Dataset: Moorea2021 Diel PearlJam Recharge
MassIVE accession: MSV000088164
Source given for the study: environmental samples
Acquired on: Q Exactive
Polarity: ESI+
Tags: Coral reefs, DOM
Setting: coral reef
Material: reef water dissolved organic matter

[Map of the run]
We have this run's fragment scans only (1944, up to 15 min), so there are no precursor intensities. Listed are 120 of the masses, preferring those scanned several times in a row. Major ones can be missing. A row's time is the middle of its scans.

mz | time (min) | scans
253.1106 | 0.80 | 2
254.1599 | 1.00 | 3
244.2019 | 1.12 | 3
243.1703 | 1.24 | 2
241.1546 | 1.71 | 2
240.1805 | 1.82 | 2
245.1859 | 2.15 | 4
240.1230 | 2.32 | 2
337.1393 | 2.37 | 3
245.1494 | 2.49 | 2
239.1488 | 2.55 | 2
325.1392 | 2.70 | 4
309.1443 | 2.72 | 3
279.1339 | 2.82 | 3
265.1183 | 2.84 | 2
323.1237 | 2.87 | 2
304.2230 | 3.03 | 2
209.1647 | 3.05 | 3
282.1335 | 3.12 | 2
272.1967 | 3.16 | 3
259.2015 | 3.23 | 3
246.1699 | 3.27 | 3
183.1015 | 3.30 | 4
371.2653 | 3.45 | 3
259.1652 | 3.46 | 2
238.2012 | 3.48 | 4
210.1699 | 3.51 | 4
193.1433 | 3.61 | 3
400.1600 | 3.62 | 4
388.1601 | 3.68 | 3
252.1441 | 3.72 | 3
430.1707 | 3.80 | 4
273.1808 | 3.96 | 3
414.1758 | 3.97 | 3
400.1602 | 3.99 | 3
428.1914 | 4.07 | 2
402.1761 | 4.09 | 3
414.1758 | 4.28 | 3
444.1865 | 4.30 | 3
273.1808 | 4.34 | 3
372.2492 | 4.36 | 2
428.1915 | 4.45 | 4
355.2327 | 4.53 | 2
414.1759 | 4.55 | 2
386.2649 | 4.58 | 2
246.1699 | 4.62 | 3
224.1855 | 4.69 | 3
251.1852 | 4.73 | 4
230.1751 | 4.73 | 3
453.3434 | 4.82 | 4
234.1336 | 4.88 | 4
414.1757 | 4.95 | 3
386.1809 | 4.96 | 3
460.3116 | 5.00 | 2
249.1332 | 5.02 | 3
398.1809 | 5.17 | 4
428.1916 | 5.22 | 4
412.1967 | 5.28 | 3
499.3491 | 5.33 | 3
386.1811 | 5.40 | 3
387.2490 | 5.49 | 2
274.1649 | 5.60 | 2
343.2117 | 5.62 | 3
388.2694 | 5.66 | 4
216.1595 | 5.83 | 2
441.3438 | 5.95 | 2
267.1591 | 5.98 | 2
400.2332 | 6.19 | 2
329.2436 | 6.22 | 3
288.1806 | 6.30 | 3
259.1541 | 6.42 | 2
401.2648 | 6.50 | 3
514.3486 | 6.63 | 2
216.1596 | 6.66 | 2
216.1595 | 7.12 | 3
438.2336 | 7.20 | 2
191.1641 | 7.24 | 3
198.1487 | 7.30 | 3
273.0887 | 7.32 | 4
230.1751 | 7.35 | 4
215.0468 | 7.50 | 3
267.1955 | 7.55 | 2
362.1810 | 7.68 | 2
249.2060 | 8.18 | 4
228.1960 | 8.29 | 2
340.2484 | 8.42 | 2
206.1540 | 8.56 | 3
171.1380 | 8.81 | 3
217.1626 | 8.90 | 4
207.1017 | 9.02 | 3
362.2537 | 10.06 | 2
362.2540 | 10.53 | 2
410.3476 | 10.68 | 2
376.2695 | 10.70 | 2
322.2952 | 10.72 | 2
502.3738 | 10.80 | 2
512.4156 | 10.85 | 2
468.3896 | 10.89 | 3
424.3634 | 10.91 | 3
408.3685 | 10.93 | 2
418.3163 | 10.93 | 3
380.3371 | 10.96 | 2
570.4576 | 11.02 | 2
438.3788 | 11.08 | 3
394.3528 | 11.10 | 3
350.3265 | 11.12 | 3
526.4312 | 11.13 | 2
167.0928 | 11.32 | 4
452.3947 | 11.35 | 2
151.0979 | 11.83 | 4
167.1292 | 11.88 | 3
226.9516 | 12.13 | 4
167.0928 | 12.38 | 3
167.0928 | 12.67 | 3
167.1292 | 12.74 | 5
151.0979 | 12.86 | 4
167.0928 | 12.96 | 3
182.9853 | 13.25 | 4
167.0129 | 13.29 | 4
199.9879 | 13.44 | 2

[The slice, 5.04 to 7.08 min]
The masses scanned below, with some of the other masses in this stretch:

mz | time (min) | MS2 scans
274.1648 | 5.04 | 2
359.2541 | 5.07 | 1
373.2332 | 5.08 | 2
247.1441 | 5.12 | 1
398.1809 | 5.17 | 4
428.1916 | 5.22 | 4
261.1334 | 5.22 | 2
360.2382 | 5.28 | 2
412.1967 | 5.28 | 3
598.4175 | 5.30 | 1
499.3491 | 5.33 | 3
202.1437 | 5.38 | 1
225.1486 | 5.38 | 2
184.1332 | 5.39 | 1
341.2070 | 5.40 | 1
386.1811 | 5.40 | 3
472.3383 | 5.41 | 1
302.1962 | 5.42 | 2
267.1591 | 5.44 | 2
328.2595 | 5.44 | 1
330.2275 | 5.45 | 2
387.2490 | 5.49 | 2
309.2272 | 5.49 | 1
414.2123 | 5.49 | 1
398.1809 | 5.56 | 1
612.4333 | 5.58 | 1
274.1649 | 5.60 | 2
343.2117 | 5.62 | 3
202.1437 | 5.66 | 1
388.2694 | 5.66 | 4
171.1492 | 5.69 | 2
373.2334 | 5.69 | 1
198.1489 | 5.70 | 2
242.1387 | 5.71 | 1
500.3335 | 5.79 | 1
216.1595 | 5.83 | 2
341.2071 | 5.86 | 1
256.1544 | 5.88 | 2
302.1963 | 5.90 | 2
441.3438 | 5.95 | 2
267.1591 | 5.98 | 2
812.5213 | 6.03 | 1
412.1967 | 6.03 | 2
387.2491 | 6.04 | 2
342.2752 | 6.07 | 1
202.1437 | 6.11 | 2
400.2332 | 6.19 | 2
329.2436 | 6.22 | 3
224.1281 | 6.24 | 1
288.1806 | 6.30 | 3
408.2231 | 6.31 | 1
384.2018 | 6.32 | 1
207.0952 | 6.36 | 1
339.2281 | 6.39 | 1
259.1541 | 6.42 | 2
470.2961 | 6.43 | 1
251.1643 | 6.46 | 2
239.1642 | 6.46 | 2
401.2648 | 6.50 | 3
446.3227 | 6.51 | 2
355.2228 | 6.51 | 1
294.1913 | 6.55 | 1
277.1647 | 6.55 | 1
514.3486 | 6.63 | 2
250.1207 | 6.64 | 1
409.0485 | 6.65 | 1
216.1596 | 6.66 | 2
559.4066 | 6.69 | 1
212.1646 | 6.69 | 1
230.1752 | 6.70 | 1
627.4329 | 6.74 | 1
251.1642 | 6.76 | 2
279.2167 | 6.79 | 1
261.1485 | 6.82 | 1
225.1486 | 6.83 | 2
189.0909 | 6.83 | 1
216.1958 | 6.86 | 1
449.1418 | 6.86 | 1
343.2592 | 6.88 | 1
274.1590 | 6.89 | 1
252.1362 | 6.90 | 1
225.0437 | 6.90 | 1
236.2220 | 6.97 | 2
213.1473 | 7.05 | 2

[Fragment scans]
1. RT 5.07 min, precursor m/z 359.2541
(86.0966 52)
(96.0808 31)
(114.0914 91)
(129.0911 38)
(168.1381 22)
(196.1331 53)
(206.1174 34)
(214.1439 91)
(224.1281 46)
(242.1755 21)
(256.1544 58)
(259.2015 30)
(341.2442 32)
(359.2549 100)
C18H35N2O5+; most likely C18H34N2O5 as [M+H]+. No structure assigned. Estimated probability 0.97. Class: Fatty Acyls.
Peaks:
- m/z 86.0966 C5H12N+
- m/z 96.0808 C6H10N+
- m/z 114.0914 C6H12NO+
- m/z 129.0911 C7H13O2+
- m/z 168.1381 C10H18NO+
- m/z 196.1331 C11H18NO2+
- m/z 214.1439 C11H20NO3+
- m/z 242.1755 C13H24NO3+
- m/z 256.1544 C13H22NO4+
- m/z 259.2015 C13H27N2O3+
- m/z 341.2442 C18H33N2O4+ (loss of H2O)
- m/z 359.2549 C18H35N2O5+ (precursor)

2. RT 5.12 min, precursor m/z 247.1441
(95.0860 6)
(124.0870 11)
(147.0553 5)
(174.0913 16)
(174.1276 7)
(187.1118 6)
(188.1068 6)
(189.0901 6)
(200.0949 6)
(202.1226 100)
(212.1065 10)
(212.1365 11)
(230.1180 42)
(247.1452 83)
Ion formula C14H19N2O2+; adduct and structure open. Estimated probability 1.00.
Peaks:
- m/z 95.0860 C7H11+
- m/z 147.0553 C8H7N2O+
- m/z 174.0913 C11H12NO+ (loss of C3H7NO)
- m/z 174.1276 C12H16N+ (loss of C2H3NO2)
- m/z 187.1118 C13H15O+ (loss of CH4N2O)
- m/z 188.1068 C12H14NO+ (loss of C2H5NO)
- m/z 202.1226 C13H16NO+ (loss of CH3NO)
- m/z 212.1065 C14H14NO+ (loss of H2O + NH3)
- m/z 230.1180 C14H16NO2+ (loss of NH3)
- m/z 247.1452 C14H19N2O2+ (precursor)

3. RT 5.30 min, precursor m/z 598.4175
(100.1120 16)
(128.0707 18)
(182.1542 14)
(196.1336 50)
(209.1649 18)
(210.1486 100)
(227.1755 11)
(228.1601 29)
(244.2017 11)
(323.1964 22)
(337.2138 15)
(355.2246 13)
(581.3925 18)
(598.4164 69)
C30H56N5O7+; most likely C30H55N5O7 as [M+H]+. No structure assigned. Estimated probability 0.95. Class: Fatty Acyls.
Peaks:
- m/z 100.1120 C6H14N+
- m/z 128.0707 C6H10NO2+
- m/z 182.1542 C11H20NO+
- m/z 196.1336 C11H18NO2+
- m/z 209.1649 C12H21N2O+
- m/z 210.1486 C12H20NO2+
- m/z 227.1755 C12H23N2O2+
- m/z 228.1601 C12H22NO3+
- m/z 244.2017 C12H26N3O2+
- m/z 323.1964 C17H27N2O4+
- m/z 581.3925 C30H53N4O7+ (loss of NH3)
- m/z 598.4164 C30H56N5O7+ (precursor)

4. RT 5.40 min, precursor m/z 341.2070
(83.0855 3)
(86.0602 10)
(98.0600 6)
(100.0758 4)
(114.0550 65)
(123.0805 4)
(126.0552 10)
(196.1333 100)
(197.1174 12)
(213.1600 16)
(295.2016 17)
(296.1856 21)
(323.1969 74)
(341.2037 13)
Ion formula C17H29N2O5+; adduct and structure open. Estimated probability 1.00.
Peaks:
- m/z 86.0602 C4H8NO+
- m/z 98.0600 C5H8NO+
- m/z 100.0758 C5H10NO+
- m/z 114.0550 C5H8NO2+
- m/z 123.0805 C8H11O+
- m/z 126.0552 C6H8NO2+
- m/z 196.1333 C11H18NO2+
- m/z 197.1174 C11H17O3+
- m/z 213.1600 C11H21N2O2+
- m/z 295.2016 C16H27N2O3+ (loss of CH2O2)
- m/z 296.1856 C16H26NO4+ (loss of CH3NO)
- m/z 323.1969 C17H27N2O4+ (loss of H2O)
- m/z 341.2037 C17H29N2O5+ (precursor)

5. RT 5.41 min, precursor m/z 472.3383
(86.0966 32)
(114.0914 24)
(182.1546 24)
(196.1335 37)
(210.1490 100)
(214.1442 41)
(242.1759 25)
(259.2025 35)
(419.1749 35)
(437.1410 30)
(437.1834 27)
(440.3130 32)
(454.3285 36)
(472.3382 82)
C24H46N3O6+; most likely C24H45N3O6 as [M+H]+. No structure assigned. Estimated probability 0.95.
Peaks:
- m/z 86.0966 C5H12N+
- m/z 114.0914 C6H12NO+
- m/z 182.1546 C11H20NO+
- m/z 196.1335 C11H18NO2+
- m/z 210.1490 C12H20NO2+
- m/z 214.1442 C11H20NO3+
- m/z 242.1759 C13H24NO3+
- m/z 259.2025 C13H27N2O3+
- m/z 440.3130 C23H42N3O5+ (loss of CH4O)
- m/z 454.3285 C24H44N3O5+ (loss of H2O)
- m/z 472.3382 C24H46N3O6+ (precursor)

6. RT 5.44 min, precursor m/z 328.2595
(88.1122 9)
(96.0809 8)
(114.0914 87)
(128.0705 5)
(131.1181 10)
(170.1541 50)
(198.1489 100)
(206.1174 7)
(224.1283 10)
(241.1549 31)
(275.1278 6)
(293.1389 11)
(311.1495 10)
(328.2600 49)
C17H34N3O3+; most likely C17H33N3O3 as [M+H]+. No structure assigned. Estimated probability 0.88.
Peaks:
- m/z 88.1122 C5H14N+
- m/z 96.0809 C6H10N+
- m/z 114.0914 C6H12NO+
- m/z 128.0705 C6H10NO2+
- m/z 131.1181 C6H15N2O+
- m/z 170.1541 C10H20NO+
- m/z 198.1489 C11H20NO2+
- m/z 241.1549 C12H21N2O3+ (loss of C5H13N)
- m/z 328.2600 C17H34N3O3+ (precursor)

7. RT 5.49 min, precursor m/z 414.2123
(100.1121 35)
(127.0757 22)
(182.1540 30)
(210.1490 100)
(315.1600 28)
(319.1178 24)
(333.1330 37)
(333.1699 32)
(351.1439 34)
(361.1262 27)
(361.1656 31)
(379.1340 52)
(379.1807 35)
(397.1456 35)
Ion formula C20H32NO8+; adduct and structure open. Estimated probability 0.98.
Peaks:
- m/z 127.0757 C7H11O2+
- m/z 182.1540 C11H20NO+
- m/z 210.1490 C12H20NO2+
- m/z 315.1600 C19H23O4+
- m/z 319.1178 C17H19O6+
- m/z 333.1330 C18H21O6+
- m/z 333.1699 C19H25O5+
- m/z 351.1439 C18H23O7+
- m/z 361.1656 C20H25O6+ (loss of 2 H2O + NH3)

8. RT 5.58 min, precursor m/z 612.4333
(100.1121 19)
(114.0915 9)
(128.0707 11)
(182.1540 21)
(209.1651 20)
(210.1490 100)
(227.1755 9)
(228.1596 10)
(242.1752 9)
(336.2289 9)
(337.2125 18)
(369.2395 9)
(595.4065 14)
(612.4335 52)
C31H58N5O7+; most likely C31H57N5O7 as [M+H]+. No structure assigned. Estimated probability 0.98. Class: Fatty Acyls.
Peaks:
- m/z 100.1121 C6H14N+
- m/z 114.0915 C6H12NO+
- m/z 128.0707 C6H10NO2+
- m/z 182.1540 C11H20NO+
- m/z 209.1651 C12H21N2O+
- m/z 210.1490 C12H20NO2+
- m/z 227.1755 C12H23N2O2+
- m/z 228.1596 C12H22NO3+
- m/z 242.1752 C13H24NO3+
- m/z 336.2289 C18H30N3O3+
- m/z 337.2125 C18H29N2O4+
- m/z 369.2395 C19H33N2O5+
- m/z 595.4065 C31H55N4O7+ (loss of NH3)
- m/z 612.4335 C31H58N5O7+ (precursor)

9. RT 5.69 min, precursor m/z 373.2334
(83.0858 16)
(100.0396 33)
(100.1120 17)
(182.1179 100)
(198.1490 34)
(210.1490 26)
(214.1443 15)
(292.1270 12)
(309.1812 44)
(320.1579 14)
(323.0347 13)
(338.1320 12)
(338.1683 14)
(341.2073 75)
C18H33N2O6+; most likely C18H32N2O6 as [M+H]+. No structure assigned. Estimated probability 0.94. Class: Fatty Acyls.
Peaks:
- m/z 83.0858 C6H11+
- m/z 100.0396 C4H6NO2+
- m/z 100.1120 C6H14N+
- m/z 182.1179 C10H16NO2+
- m/z 198.1490 C11H20NO2+
- m/z 210.1490 C12H20NO2+
- m/z 214.1443 C11H20NO3+
- m/z 309.1812 C16H25N2O4+
- m/z 341.2073 C17H29N2O5+ (loss of CH4O)

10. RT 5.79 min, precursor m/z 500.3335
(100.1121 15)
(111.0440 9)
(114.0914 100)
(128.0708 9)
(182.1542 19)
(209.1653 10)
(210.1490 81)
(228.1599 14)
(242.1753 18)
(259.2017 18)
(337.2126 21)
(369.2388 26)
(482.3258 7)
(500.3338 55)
C25H46N3O7+; most likely C25H45N3O7 as [M+H]+. No structure assigned. Estimated probability 0.99. Class: Fatty Acyls.
Peaks:
- m/z 100.1121 C6H14N+
- m/z 111.0440 C6H7O2+
- m/z 114.0914 C6H12NO+
- m/z 128.0708 C6H10NO2+
- m/z 182.1542 C11H20NO+
- m/z 209.1653 C12H21N2O+
- m/z 210.1490 C12H20NO2+
- m/z 228.1599 C12H22NO3+
- m/z 242.1753 C13H24NO3+
- m/z 259.2017 C13H27N2O3+
- m/z 337.2126 C18H29N2O4+
- m/z 369.2388 C19H33N2O5+
- m/z 500.3338 C25H46N3O7+ (precursor)

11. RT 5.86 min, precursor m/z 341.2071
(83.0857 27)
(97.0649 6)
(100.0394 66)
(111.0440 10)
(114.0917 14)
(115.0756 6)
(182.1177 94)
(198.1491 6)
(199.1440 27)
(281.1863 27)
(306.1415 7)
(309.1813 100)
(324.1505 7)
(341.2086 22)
Ion formula C17H29N2O5+; adduct and structure open. Estimated probability 0.97.
Peaks:
- m/z 83.0857 C6H11+
- m/z 97.0649 C6H9O+
- m/z 100.0394 C4H6NO2+
- m/z 111.0440 C6H7O2+
- m/z 114.0917 C6H12NO+
- m/z 115.0756 C6H11O2+
- m/z 182.1177 C10H16NO2+
- m/z 198.1491 C11H20NO2+
- m/z 199.1440 C10H19N2O2+
- m/z 281.1863 C15H25N2O3+ (loss of C2H4O2)
- m/z 309.1813 C16H25N2O4+ (loss of CH4O)
- m/z 341.2086 C17H29N2O5+ (precursor)

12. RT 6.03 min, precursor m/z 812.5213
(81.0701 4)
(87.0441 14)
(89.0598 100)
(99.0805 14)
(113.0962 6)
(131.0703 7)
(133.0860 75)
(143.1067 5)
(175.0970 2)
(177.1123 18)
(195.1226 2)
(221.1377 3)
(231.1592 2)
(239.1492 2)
C36H78NO18+; most likely C36H74O18 as [M+NH4]+. No structure assigned. Estimated probability 0.91.
Peaks:
- m/z 81.0701 C6H9+
- m/z 87.0441 C4H7O2+
- m/z 89.0598 C4H9O2+
- m/z 99.0805 C6H11O+
- m/z 113.0962 C7H13O+
- m/z 131.0703 C6H11O3+
- m/z 133.0860 C6H13O3+
- m/z 143.1067 C8H15O2+
- m/z 177.1123 C8H17O4+

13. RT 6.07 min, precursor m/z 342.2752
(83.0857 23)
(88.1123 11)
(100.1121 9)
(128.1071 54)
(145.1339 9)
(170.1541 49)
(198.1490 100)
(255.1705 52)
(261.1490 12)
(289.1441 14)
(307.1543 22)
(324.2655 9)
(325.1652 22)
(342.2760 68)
C18H36N3O3+; most likely C18H35N3O3 as [M+H]+. No structure assigned. Estimated probability 0.96. Class: Carboxylic acids and derivatives.
Peaks:
- m/z 83.0857 C6H11+
- m/z 88.1123 C5H14N+
- m/z 100.1121 C6H14N+
- m/z 128.1071 C7H14NO+
- m/z 145.1339 C7H17N2O+
- m/z 170.1541 C10H20NO+
- m/z 198.1490 C11H20NO2+
- m/z 255.1705 C13H23N2O3+ (loss of C5H13N)
- m/z 324.2655 C18H34N3O2+ (loss of H2O)
- m/z 342.2760 C18H36N3O3+ (precursor)

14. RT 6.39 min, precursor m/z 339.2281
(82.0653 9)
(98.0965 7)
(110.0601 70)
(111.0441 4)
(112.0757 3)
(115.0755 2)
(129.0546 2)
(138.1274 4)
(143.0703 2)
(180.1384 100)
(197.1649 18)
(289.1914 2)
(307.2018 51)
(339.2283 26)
C18H31N2O4+; most likely C18H30N2O4 as [M+H]+. No structure assigned. Estimated probability 0.87.
Peaks:
- m/z 82.0653 C5H8N+
- m/z 98.0965 C6H12N+
- m/z 110.0601 C6H8NO+
- m/z 111.0441 C6H7O2+
- m/z 180.1384 C11H18NO+
- m/z 197.1649 C11H21N2O+
- m/z 307.2018 C17H27N2O3+ (loss of CH4O)
- m/z 339.2283 C18H31N2O4+ (precursor)

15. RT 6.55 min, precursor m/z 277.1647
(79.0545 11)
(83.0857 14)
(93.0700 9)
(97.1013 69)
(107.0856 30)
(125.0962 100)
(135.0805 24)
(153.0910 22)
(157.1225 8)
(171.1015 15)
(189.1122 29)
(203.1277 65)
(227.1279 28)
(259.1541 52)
C13H25O6+; most likely C13H24O6 as [M+H]+. No structure assigned. Estimated probability 1.00.
Chance of each structure for C13H24O6 [M+H]+:
- 9-O-(2,3-dihydroxypropyl) 1-O-methyl nonanedioate, COC(=O)CCCCCCCC(=O)OCC(O)CO (in silico) (0.07)
- none of these (0.93)
Peaks:
- m/z 79.0545 C6H7+
- m/z 83.0857 C6H11+
- m/z 93.0700 C7H9+
- m/z 97.1013 C7H13+
- m/z 107.0856 C8H11+
- m/z 125.0962 C8H13O+
- m/z 135.0805 C9H11O+
- m/z 157.1225 C9H17O2+
- m/z 171.1015 C9H15O3+
- m/z 189.1122 C9H17O4+ (loss of C4H8O2)
- m/z 203.1277 C10H19O4+ (loss of C3H6O2)
- m/z 227.1279 C12H19O4+
- m/z 259.1541 C13H23O5+ (loss of H2O)

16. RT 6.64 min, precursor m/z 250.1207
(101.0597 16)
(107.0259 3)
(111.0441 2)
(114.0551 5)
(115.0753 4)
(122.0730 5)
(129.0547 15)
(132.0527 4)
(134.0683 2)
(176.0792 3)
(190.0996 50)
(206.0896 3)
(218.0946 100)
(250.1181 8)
C11H21ClNO3+; most likely C11H20ClNO3 as [M+H]+. No structure assigned. Estimated probability 0.96. Class: Fatty Acyls.
Peaks:
- m/z 101.0597 C5H9O2+
- m/z 114.0551 C5H8NO2+
- m/z 122.0730 C5H13ClN+
- m/z 129.0547 C6H9O3+
- m/z 190.0996 C9H17ClNO+ (loss of C2H4O2)
- m/z 218.0946 C10H17ClNO2+ (loss of CH4O)
- m/z 250.1181 C11H21ClNO3+ (precursor)

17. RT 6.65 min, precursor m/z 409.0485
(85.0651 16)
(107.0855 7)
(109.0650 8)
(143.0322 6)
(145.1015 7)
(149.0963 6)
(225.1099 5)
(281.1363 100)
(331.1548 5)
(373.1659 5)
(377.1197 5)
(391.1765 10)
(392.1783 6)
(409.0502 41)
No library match. No formula scored well. By mass alone: 149.0963 C10H13O+, 145.1015 C11H13+, 109.0650 C7H9O+, 107.0855 C8H11+, 85.0651 C5H9O+.

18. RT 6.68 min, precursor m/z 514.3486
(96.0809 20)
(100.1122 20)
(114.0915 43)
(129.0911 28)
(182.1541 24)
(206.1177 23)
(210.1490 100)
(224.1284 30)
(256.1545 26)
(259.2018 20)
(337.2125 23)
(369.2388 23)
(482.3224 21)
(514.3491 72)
C26H48N3O7+; most likely C26H47N3O7 as [M+H]+. No structure assigned. Estimated probability 1.00.
Chance of each structure for C26H47N3O7 [M+H]+:
- COC(=O)CCCCCNC(=O)CCCCCNC(=O)CCCCCNC(=O)CCCCC(=O)OC (0.46)
- none of these (0.54)
Peaks:
- m/z 96.0809 C6H10N+
- m/z 100.1122 C6H14N+
- m/z 114.0915 C6H12NO+
- m/z 129.0911 C7H13O2+
- m/z 182.1541 C11H20NO+
- m/z 206.1177 C12H16NO2+
- m/z 210.1490 C12H20NO2+
- m/z 224.1284 C12H18NO3+
- m/z 256.1545 C13H22NO4+
- m/z 259.2018 C13H27N2O3+
- m/z 337.2125 C18H29N2O4+
- m/z 369.2388 C19H33N2O5+
- m/z 482.3224 C25H44N3O6+ (loss of CH4O)
- m/z 514.3491 C26H48N3O7+ (precursor)

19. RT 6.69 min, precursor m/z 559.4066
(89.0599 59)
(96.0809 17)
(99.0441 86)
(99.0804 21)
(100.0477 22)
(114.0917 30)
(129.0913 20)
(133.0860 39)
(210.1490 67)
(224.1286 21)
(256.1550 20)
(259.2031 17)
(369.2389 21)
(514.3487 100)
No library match. Formula candidates: C28H55N4O7+, score 0.22. Precursor loses C2H7N to 514.3487. By mass alone: 133.0860 C6H13O3+, 129.0913 C7H13O2+, 114.0917 C6H12NO+, 99.0804 C6H11O+, 99.0441 C5H7O2+, 96.0809 C6H10N+, 89.0599 C4H9O2+.

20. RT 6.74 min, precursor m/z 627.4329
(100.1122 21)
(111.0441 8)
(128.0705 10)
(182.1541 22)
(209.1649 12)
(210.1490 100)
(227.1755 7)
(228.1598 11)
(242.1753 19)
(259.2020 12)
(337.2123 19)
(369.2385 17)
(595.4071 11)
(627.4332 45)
C32H59N4O8+; most likely C32H58N4O8 as [M+H]+. No structure assigned. Estimated probability 0.99. Class: Fatty Acyls.
Peaks:
- m/z 100.1122 C6H14N+
- m/z 111.0441 C6H7O2+
- m/z 128.0705 C6H10NO2+
- m/z 182.1541 C11H20NO+
- m/z 209.1649 C12H21N2O+
- m/z 210.1490 C12H20NO2+
- m/z 227.1755 C12H23N2O2+
- m/z 228.1598 C12H22NO3+
- m/z 242.1753 C13H24NO3+
- m/z 259.2020 C13H27N2O3+
- m/z 337.2123 C18H29N2O4+
- m/z 369.2385 C19H33N2O5+
- m/z 595.4071 C31H55N4O7+ (loss of CH4O)
- m/z 627.4332 C32H59N4O8+ (precursor)

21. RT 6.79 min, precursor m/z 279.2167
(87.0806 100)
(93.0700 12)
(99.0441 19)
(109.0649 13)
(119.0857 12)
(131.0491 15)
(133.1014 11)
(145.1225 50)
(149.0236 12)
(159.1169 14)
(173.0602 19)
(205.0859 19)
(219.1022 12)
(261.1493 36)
C14H31O5+; most likely C14H30O5 as [M+H]+. No structure assigned. Estimated probability 0.91. Class: Organooxygen compounds.
Chance of each structure for C14H30O5 [M+H]+:
- CCOCC(C)OCC(C)OCC(C)OCC(C)O (0.22)
- 2-[2-[2-(2-ethoxypropoxy)propoxy]propoxy]propan-1-ol, CCOC(C)COC(C)COC(C)COC(C)CO (0.10)
- none of these (0.68)
Peaks:
- m/z 87.0806 C5H11O+
- m/z 93.0700 C7H9+
- m/z 99.0441 C5H7O2+
- m/z 109.0649 C7H9O+
- m/z 119.0857 C9H11+
- m/z 133.1014 C10H13+
- m/z 145.1225 C8H17O2+

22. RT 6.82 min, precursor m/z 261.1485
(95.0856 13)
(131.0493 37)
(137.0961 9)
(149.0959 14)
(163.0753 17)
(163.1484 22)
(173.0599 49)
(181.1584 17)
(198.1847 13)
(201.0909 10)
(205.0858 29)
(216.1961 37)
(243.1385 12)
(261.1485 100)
Ion formula C16H21O3+; adduct and structure open. Estimated probability 0.99.
Peaks:
- m/z 95.0856 C7H11+
- m/z 131.0493 C9H7O+
- m/z 137.0961 C9H13O+
- m/z 149.0959 C10H13O+
- m/z 163.0753 C10H11O2+ (loss of C6H10O)
- m/z 163.1484 C12H19+ (loss of C4H2O3)
- m/z 173.0599 C11H9O2+ (loss of C5H12O)
- m/z 201.0909 C13H13O2+ (loss of C3H8O)
- m/z 205.0858 C12H13O3+ (loss of C4H8)
- m/z 243.1385 C16H19O2+ (loss of H2O)
- m/z 261.1485 C16H21O3+ (precursor)

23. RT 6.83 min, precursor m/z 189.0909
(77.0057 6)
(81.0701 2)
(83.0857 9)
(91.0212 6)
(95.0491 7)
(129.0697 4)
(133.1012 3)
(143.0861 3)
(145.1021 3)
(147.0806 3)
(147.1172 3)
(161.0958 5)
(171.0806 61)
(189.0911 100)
Ion formula C12H13O2+; adduct and structure open. Estimated probability 1.00.
Peaks:
- m/z 81.0701 C6H9+
- m/z 95.0491 C6H7O+ (loss of C6H6O)
- m/z 129.0697 C10H9+ (loss of C2H4O2)
- m/z 133.1012 C10H13+ (loss of C2O2)
- m/z 143.0861 C11H11+ (loss of CH2O2)
- m/z 145.1021 C11H13+ (loss of CO2)
- m/z 147.0806 C10H11O+ (loss of C2H2O)
- m/z 161.0958 C11H13O+ (loss of CO)
- m/z 171.0806 C12H11O+ (loss of H2O)
- m/z 189.0911 C12H13O2+ (precursor)

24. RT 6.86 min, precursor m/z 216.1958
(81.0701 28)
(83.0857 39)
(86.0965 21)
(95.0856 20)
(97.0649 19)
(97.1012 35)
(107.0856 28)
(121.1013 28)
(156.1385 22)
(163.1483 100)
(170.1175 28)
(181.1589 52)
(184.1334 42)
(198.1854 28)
Ion formula C12H26NO2+; adduct and structure open. Estimated probability 1.00.
Peaks:
- m/z 81.0701 C6H9+
- m/z 83.0857 C6H11+
- m/z 86.0965 C5H12N+
- m/z 95.0856 C7H11+
- m/z 97.0649 C6H9O+
- m/z 97.1012 C7H13+
- m/z 107.0856 C8H11+
- m/z 121.1013 C9H13+
- m/z 156.1385 C9H18NO+ (loss of C3H8O)
- m/z 163.1483 C12H19+ (loss of 2 H2O + NH3)
- m/z 181.1589 C12H21O+ (loss of H2O + NH3)
- m/z 198.1854 C12H24NO+ (loss of H2O)

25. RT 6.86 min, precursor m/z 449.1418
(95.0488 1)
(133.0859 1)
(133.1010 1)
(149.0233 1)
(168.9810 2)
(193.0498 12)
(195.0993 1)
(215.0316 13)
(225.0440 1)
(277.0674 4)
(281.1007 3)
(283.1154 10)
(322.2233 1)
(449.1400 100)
C20H26NaO10+; most likely C20H26O10 as [M+Na]+. No structure assigned. Estimated probability 0.83.
Chance of each structure for C20H26O10 [M+Na]+:
- O=C(O)CCCCC(=O)OCCOCCOCCOC(=O)c1ccc(C(=O)O)cc1 (in silico) (0.12)
- none of these (0.88)
Peaks:
- m/z 95.0488 C6H7O+
- m/z 133.0859 C6H13O3+
- m/z 133.1010 C10H13+
- m/z 149.0233 C8H5O3+
- m/z 193.0498 C10H9O4+
- m/z 195.0993 C9H16NaO3+
- m/z 215.0316 C10H8NaO4+
- m/z 281.1007 C12H18NaO6+
- m/z 283.1154 C12H20NaO6+
- m/z 449.1400 C20H26NaO10+ (precursor)

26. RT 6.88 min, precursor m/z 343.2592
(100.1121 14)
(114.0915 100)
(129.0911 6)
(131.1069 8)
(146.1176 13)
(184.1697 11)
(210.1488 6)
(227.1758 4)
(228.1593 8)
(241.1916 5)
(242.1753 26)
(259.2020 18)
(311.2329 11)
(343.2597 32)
C18H35N2O4+; most likely C18H34N2O4 as [M+H]+. No structure assigned. Estimated probability 0.99. Class: Fatty Acyls.
Peaks:
- m/z 100.1121 C6H14N+
- m/z 114.0915 C6H12NO+
- m/z 129.0911 C7H13O2+
- m/z 131.1069 C7H15O2+
- m/z 146.1176 C7H16NO2+
- m/z 184.1697 C11H22NO+
- m/z 210.1488 C12H20NO2+
- m/z 228.1593 C12H22NO3+
- m/z 241.1916 C13H25N2O2+
- m/z 242.1753 C13H24NO3+
- m/z 259.2020 C13H27N2O3+ (loss of C5H8O)
- m/z 311.2329 C17H31N2O3+ (loss of CH4O)
- m/z 343.2597 C18H35N2O4+ (precursor)

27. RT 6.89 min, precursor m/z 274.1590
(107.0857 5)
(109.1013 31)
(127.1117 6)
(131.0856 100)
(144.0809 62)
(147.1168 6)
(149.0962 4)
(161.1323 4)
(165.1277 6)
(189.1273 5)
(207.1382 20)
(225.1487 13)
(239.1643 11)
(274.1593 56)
C20H20N+; most likely C20H19N as [M+H]+. No structure assigned. Estimated probability 0.88.
Peaks:
- m/z 107.0857 C8H11+
- m/z 109.1013 C8H13+
- m/z 131.0856 C10H11+
- m/z 144.0809 C10H10N+
- m/z 147.1168 C11H15+
- m/z 274.1593 C20H20N+ (precursor)

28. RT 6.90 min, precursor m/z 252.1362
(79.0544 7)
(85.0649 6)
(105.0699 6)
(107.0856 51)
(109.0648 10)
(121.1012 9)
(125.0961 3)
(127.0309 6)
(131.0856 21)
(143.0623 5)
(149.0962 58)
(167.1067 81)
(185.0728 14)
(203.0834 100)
Best ion formula, uncertain: C11H23ClNO3+. Estimated probability 0.67.
Peaks:
- m/z 79.0544 C6H7+
- m/z 85.0649 C5H9O+
- m/z 105.0699 C8H9+
- m/z 107.0856 C8H11+
- m/z 109.0648 C7H9O+
- m/z 121.1012 C9H13+
- m/z 127.0309 C7H8Cl+
- m/z 131.0856 C10H11+
- m/z 143.0623 C8H12Cl+
- m/z 185.0728 C10H14ClO+
- m/z 203.0834 C10H16ClO2+

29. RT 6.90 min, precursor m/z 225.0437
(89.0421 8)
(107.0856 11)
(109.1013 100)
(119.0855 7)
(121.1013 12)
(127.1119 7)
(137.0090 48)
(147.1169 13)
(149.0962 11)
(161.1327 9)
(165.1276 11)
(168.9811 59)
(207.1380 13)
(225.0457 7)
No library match. No formula scored well. Precursor loses C4H8 to 168.9811.

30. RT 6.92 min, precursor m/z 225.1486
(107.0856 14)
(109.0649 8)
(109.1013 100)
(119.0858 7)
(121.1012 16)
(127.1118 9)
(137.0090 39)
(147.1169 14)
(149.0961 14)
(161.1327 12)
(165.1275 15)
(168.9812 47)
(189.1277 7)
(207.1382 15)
C13H21O3+; most likely C13H20O3 as [M+H]+. No structure assigned. Estimated probability 0.90.
Peaks:
- m/z 107.0856 C8H11+
- m/z 109.0649 C7H9O+
- m/z 109.1013 C8H13+
- m/z 119.0858 C9H11+
- m/z 121.1012 C9H13+
- m/z 127.1118 C8H15O+ (loss of C5H6O2)
- m/z 147.1169 C11H15+ (loss of C2H6O3)
- m/z 149.0961 C10H13O+ (loss of C3H8O2)
- m/z 161.1327 C12H17+ (loss of CH2O2 + H2O)
- m/z 165.1275 C11H17O+ (loss of C2H4O2)
- m/z 189.1277 C13H17O+ (loss of 2 H2O)
- m/z 207.1382 C13H19O2+ (loss of H2O)

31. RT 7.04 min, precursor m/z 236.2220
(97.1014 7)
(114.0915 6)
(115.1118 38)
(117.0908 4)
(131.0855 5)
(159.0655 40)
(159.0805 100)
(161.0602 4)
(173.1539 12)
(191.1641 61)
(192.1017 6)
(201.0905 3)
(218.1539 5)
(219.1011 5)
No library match. No formula scored well. Precursor loses C2H7N to 191.1641.

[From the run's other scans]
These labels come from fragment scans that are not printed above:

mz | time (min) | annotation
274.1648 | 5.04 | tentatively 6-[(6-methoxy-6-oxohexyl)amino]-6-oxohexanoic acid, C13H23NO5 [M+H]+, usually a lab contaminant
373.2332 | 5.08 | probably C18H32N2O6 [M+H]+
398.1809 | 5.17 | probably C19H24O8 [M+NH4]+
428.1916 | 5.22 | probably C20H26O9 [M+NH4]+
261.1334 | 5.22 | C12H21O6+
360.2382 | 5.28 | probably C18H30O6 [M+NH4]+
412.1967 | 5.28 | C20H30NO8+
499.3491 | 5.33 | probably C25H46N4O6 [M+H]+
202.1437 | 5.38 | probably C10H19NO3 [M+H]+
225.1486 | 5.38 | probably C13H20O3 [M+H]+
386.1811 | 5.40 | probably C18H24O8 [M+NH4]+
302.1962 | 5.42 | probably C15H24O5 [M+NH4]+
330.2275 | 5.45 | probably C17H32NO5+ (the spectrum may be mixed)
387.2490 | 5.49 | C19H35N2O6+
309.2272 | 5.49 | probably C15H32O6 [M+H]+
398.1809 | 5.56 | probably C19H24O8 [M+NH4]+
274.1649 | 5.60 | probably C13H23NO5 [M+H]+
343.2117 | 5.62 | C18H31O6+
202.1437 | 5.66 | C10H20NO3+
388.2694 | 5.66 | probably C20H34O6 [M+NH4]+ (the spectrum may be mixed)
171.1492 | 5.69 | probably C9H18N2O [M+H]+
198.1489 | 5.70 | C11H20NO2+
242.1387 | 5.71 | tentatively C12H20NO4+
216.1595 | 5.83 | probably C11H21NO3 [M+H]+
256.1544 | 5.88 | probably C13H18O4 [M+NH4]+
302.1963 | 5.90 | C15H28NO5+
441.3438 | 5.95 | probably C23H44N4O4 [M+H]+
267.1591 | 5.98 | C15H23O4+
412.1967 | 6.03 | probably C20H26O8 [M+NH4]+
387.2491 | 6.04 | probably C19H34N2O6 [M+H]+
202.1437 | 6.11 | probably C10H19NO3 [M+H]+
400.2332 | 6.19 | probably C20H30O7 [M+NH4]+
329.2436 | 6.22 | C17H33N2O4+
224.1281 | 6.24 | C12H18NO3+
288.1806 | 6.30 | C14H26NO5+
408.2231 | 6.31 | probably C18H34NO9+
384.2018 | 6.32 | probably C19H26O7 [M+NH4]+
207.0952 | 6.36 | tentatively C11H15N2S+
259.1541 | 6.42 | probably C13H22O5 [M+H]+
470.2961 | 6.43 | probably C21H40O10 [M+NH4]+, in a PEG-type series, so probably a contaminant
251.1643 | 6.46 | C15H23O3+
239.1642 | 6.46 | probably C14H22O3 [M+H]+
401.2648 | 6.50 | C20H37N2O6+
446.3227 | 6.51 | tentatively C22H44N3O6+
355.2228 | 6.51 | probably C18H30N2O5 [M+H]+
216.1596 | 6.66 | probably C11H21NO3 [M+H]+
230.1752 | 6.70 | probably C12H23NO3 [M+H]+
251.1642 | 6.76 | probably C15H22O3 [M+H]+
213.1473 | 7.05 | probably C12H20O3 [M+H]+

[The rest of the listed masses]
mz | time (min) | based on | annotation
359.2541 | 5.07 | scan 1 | probably C18H34N2O5 [M+H]+
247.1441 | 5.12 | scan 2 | C14H19N2O2+
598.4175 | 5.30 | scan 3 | probably C30H55N5O7 [M+H]+
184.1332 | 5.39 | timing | probably [M+H-H2O]+ of the molecule that gives 202.1437 (C10H19NO3)
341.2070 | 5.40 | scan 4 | C17H29N2O5+
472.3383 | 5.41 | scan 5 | probably C24H45N3O6 [M+H]+
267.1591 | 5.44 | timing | probably [M+H-H2O]+ of the molecule that gives 302.1962 (C15H24O5)
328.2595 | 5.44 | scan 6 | probably C17H33N3O3 [M+H]+
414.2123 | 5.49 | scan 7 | C20H32NO8+
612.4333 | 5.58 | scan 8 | probably C31H57N5O7 [M+H]+
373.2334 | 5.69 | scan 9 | probably C18H32N2O6 [M+H]+
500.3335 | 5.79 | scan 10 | probably C25H45N3O7 [M+H]+
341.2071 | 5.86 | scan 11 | C17H29N2O5+
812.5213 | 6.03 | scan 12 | probably C36H74O18 [M+NH4]+
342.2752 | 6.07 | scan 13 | probably C18H35N3O3 [M+H]+
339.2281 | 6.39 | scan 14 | probably C18H30N2O4 [M+H]+
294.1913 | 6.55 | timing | probably [M+NH4]+ of the molecule that gives 277.1647 (C13H24O6)
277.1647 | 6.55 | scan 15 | probably C13H24O6 [M+H]+
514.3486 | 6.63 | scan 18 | probably C26H47N3O7 [M+H]+
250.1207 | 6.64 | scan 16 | probably C11H20ClNO3 [M+H]+
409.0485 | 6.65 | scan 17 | unknown
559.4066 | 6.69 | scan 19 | unknown
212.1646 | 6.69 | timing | probably [M+H-H2O]+ of the molecule that gives 230.1752 (C12H23NO3)
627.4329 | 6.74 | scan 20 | probably C32H58N4O8 [M+H]+
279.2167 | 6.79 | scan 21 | probably C14H30O5 [M+H]+
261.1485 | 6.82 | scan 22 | C16H21O3+
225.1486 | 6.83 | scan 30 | probably C13H20O3 [M+H]+
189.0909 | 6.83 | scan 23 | C12H13O2+
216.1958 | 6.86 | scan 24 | C12H26NO2+
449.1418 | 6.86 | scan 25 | probably C20H26O10 [M+Na]+
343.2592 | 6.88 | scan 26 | probably C18H34N2O4 [M+H]+
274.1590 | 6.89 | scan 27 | probably C20H19N [M+H]+
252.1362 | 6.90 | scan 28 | tentatively C11H23ClNO3+
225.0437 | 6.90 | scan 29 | unknown
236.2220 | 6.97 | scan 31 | unknown

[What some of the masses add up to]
- At 5.38 min, 2 masses probably come from one molecule, C10H19NO3: 202.1437 [M+H]+ and 184.1332 [M+H-H2O]+.
- At 5.42 min, 2 masses probably come from one molecule, C15H24O5: 302.1962 [M+NH4]+ and 267.1591 [M+H-H2O]+.
- At 6.55 min, 2 masses probably come from one molecule, C13H24O6: 277.1647 [M+H]+ and 294.1913 [M+NH4]+.
- At 6.70 min, 2 masses probably come from one molecule, C12H23NO3: 230.1752 [M+H]+ and 212.1646 [M+H-H2O]+.